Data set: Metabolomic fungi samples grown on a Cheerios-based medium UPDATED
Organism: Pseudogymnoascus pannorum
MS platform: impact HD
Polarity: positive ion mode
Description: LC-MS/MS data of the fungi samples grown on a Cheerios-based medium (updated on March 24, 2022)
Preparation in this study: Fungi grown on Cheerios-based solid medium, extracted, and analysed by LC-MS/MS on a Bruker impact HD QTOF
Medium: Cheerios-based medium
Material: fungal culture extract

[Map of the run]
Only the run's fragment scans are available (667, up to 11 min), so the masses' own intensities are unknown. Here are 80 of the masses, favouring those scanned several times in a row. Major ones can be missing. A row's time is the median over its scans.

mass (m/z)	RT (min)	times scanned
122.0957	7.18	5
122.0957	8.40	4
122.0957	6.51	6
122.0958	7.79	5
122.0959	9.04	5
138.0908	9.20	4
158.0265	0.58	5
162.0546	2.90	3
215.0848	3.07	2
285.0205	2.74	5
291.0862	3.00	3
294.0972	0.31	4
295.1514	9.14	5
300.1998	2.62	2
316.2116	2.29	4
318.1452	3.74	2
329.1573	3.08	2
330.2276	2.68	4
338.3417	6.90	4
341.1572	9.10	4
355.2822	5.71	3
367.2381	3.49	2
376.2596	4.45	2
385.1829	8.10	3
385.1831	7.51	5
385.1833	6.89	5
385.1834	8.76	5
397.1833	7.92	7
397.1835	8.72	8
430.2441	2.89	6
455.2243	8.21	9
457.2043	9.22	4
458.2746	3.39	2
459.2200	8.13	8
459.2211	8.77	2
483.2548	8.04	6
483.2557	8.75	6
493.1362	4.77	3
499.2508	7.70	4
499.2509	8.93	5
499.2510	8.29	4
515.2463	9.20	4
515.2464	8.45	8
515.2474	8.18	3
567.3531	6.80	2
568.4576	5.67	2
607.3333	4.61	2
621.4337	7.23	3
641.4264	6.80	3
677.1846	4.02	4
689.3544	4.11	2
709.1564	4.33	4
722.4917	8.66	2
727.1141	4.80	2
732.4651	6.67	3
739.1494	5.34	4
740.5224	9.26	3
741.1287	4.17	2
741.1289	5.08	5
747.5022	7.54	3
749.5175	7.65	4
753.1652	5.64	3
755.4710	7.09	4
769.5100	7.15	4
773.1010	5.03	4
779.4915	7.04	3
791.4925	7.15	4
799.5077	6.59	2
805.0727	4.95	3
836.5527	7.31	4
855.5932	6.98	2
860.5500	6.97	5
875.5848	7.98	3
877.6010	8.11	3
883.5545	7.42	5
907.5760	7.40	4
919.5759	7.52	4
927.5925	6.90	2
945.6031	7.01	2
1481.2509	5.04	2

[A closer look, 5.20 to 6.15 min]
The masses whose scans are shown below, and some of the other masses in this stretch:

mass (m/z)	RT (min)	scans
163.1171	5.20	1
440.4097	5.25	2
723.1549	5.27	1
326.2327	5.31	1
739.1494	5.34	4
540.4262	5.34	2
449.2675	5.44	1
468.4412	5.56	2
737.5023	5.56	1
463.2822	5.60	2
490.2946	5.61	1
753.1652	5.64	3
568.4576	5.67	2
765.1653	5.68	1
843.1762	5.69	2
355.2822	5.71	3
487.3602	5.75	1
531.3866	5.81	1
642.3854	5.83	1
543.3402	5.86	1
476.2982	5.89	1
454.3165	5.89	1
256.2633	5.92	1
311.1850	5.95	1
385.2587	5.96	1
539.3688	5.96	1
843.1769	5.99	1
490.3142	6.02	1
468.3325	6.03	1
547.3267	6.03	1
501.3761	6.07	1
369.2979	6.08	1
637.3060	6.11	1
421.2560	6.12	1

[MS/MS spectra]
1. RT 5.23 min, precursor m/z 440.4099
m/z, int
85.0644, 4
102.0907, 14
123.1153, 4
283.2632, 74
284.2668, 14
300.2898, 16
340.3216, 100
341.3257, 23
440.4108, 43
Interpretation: Best ion formula, uncertain: C27H54NO3+. This scan alone may not settle the call.

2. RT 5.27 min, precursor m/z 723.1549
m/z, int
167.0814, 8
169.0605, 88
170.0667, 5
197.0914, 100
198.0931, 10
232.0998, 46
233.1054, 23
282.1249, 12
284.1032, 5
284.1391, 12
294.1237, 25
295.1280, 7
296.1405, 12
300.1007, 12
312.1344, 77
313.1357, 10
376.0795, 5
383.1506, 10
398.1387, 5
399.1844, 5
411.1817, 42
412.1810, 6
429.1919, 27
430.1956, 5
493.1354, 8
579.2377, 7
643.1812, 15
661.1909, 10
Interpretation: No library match. No formula scored well. Small ions: 169.0605 C7H9N2O3+, 167.0814 C8H11N2O2+.

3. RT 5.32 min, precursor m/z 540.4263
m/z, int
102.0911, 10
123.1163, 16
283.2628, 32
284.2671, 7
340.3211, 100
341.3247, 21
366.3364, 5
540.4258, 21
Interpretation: Assigned product ions: 366.3364 C23H44NO2+, 283.2628 C18H35O2+, 123.1163 C9H15+, 102.0911 C5H12NO+. Ion formula C31H58NO6+; adduct and structure open.

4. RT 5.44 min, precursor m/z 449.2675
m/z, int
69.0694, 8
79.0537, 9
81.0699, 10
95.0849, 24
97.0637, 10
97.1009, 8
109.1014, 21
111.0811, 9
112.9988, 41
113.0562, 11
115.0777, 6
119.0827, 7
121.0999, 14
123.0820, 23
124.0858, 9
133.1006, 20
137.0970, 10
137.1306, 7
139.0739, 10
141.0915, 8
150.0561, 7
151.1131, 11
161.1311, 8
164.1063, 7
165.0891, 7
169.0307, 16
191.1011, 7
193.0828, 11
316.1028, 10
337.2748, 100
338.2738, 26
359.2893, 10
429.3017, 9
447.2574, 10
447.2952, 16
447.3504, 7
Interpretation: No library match. No formula scored well. Small ions: 133.1006 C10H13+, 95.0849 C7H11+, 81.0699 C6H9+, 79.0537 C6H7+, 69.0694 C5H9+.

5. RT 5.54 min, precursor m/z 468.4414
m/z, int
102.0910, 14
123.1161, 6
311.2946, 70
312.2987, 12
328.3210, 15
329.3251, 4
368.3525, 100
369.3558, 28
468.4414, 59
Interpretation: Assigned product ions: 328.3210 C20H42NO2+, 102.0910 C5H12NO+. Ion formula C29H58NO3+; adduct and structure open.

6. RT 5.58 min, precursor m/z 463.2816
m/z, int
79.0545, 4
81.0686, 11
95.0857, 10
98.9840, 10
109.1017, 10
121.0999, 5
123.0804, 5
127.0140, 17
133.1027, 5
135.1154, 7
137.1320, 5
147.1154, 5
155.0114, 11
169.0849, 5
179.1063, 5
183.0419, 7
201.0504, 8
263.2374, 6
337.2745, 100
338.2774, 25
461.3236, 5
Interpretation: Best ion formula, uncertain: C23H44O7P+. This scan alone may not settle the call.

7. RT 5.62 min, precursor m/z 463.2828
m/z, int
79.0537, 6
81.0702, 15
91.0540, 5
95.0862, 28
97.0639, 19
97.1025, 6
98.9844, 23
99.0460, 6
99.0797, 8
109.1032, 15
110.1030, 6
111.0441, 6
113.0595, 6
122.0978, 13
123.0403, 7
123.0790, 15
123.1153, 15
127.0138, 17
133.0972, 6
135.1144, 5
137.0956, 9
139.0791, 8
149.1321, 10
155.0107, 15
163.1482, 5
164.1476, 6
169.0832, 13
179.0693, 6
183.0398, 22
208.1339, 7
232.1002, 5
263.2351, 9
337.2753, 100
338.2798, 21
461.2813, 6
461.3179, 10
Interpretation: Peaks explained: 155.0107 C3H8O5P+, 98.9844 H4O4P+, 97.0639 C6H9O+, 81.0702 C6H9+. C23H44O7P+; most likely C23H43O7P as [M+H]+. No structure assigned.

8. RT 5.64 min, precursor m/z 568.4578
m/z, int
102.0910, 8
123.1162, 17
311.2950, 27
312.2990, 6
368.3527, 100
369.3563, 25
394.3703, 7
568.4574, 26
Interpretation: Assigned ions: 123.1162 C9H15+, 102.0910 C5H12NO+. Best ion formula, uncertain: C33H62NO6+.

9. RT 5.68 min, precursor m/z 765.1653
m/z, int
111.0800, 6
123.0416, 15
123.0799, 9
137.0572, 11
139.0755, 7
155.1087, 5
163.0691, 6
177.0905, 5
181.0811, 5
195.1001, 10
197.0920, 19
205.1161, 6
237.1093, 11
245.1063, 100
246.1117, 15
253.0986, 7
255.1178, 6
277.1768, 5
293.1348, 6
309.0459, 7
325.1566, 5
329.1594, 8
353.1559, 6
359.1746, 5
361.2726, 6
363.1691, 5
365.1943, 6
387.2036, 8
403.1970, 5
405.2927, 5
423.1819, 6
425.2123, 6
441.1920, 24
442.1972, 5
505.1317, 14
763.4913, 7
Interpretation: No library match. No formula scored well. Small ions: 111.0800 C7H11O+.

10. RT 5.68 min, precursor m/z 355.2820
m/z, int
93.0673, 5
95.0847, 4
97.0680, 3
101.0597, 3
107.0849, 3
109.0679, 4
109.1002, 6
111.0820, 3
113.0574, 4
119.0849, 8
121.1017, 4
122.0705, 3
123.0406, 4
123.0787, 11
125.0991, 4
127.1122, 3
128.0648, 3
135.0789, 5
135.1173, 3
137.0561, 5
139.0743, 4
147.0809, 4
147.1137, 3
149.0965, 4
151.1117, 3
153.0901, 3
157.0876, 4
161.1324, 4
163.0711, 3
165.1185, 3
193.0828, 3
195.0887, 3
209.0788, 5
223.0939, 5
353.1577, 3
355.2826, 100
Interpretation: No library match. No formula scored well. Small ions: 122.0705 C6H8N3+, 119.0849 C9H11+, 107.0849 C8H11+, 101.0597 C5H9O2+, 95.0847 C7H11+.

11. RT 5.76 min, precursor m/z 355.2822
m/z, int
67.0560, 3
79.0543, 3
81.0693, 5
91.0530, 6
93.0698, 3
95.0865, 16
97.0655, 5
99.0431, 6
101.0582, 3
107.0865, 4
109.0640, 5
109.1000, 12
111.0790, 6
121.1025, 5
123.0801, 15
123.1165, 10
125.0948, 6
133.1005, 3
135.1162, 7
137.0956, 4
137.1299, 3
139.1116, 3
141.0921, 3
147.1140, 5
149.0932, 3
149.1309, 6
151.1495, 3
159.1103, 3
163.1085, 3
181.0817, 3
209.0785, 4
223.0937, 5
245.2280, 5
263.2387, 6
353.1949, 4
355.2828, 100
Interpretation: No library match. No formula scored well. Small ions: 137.0956 C9H13O+, 135.1162 C10H15+, 123.1165 C9H15+, 109.0640 C7H9O+, 81.0693 C6H9+.

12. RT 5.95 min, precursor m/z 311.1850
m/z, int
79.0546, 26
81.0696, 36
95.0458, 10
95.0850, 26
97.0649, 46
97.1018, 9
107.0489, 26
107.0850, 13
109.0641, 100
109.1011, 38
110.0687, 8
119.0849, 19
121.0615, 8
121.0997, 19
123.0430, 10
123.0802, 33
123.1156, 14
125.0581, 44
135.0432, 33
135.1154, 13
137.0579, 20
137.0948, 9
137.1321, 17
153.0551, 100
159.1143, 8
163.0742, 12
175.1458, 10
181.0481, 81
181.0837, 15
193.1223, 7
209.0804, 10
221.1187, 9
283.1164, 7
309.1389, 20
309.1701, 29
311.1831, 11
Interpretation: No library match. No formula scored well. Small ions: 109.1011 C8H13+, 109.0641 C7H9O+, 107.0489 C7H7O+, 97.0649 C6H9O+, 81.0696 C6H9+.

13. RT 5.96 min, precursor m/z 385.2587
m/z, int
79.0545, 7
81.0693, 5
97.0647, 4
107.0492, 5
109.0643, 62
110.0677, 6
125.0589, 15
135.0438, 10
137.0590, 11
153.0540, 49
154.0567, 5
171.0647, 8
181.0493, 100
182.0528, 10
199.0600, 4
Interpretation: Fragments: 181.0493 C9H9O4+, 153.0540 C8H9O3+, 125.0589 C7H9O2+, 109.0643 C7H9O+. C21H37O6+; most likely C21H36O6 as [M+H]+. No structure assigned. Estimated probability 0.96.
Structure candidates for C21H36O6 [M+H]+, most likely first:
  tributyl cyclohexane-1,2,3-tricarboxylate, CCCCOC(=O)C1CCCC(C(=O)OCCCC)C1C(=O)OCCCC (0.22)
  tributyl cyclohexane-1,2,4-tricarboxylate, CCCCOC(=O)C1CCC(C(=O)OCCCC)C(C(=O)OCCCC)C1 (0.15)
  tris(2-methylpropyl) cyclohexane-1,2,3-tricarboxylate, CC(C)COC(=O)C1CCCC(C(=O)OCC(C)C)C1C(=O)OCC(C)C (0.09)
  tributyl cyclohexane-1,3,5-tricarboxylate, CCCCOC(=O)C1CC(C(=O)OCCCC)CC(C(=O)OCCCC)C1 (0.06)
  tris(2-methylpropyl) cyclohexane-1,2,4-tricarboxylate, CC(C)COC(=O)C1CCC(C(=O)OCC(C)C)C(C(=O)OCC(C)C)C1 (0.06)
  none of these (0.42)

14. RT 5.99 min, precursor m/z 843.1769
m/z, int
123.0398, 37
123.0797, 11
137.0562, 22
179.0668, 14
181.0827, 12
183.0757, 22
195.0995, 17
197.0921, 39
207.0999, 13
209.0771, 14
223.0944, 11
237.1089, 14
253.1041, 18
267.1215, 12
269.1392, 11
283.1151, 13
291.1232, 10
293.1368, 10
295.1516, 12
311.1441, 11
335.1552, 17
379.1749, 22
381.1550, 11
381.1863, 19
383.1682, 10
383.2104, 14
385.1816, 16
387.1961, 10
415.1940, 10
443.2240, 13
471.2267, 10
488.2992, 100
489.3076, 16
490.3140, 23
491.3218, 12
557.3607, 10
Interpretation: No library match. No formula scored well.

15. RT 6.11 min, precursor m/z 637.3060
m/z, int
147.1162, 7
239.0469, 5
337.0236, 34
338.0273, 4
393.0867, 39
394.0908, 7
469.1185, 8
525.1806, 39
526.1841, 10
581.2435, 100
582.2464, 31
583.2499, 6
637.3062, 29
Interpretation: Best ion formula, uncertain: C33H51O8P2+.

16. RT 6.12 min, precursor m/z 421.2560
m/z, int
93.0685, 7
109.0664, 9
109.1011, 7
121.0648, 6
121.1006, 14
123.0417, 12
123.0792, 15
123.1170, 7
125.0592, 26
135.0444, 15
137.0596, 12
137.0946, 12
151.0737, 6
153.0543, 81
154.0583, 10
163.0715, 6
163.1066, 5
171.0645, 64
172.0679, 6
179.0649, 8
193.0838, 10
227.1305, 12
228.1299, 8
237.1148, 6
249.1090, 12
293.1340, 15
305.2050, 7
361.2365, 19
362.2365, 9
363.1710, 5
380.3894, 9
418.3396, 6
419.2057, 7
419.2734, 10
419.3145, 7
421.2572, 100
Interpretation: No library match. No formula scored well. Small ions: 171.0645 C8H11O4+, 153.0543 C8H9O3+, 137.0596 C8H9O2+, 125.0592 C7H9O2+, 121.1006 C9H13+.

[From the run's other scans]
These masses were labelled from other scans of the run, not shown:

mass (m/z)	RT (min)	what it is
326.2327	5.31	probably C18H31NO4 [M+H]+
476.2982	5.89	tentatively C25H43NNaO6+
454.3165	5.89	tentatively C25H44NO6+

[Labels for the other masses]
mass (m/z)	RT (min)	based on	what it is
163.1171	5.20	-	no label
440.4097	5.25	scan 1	tentatively C27H54NO3+
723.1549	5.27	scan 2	no label
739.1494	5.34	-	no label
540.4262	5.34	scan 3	probably C31H58NO6+
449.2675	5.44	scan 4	no label
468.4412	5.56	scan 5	probably C29H58NO3+
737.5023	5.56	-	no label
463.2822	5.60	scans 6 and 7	probably C23H43O7P [M+H]+
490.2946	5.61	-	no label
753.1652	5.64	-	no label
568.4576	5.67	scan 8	tentatively C33H62NO6+
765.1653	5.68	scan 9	no label
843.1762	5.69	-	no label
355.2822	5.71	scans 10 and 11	no label
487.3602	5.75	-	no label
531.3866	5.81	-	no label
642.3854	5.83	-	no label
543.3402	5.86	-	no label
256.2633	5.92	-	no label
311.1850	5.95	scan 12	no label
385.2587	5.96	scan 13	probably C21H36O6 [M+H]+
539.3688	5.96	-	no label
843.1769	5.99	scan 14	no label
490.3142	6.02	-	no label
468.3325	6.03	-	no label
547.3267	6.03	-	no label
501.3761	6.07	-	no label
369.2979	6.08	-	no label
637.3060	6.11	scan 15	tentatively C33H51O8P2+
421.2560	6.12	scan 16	no label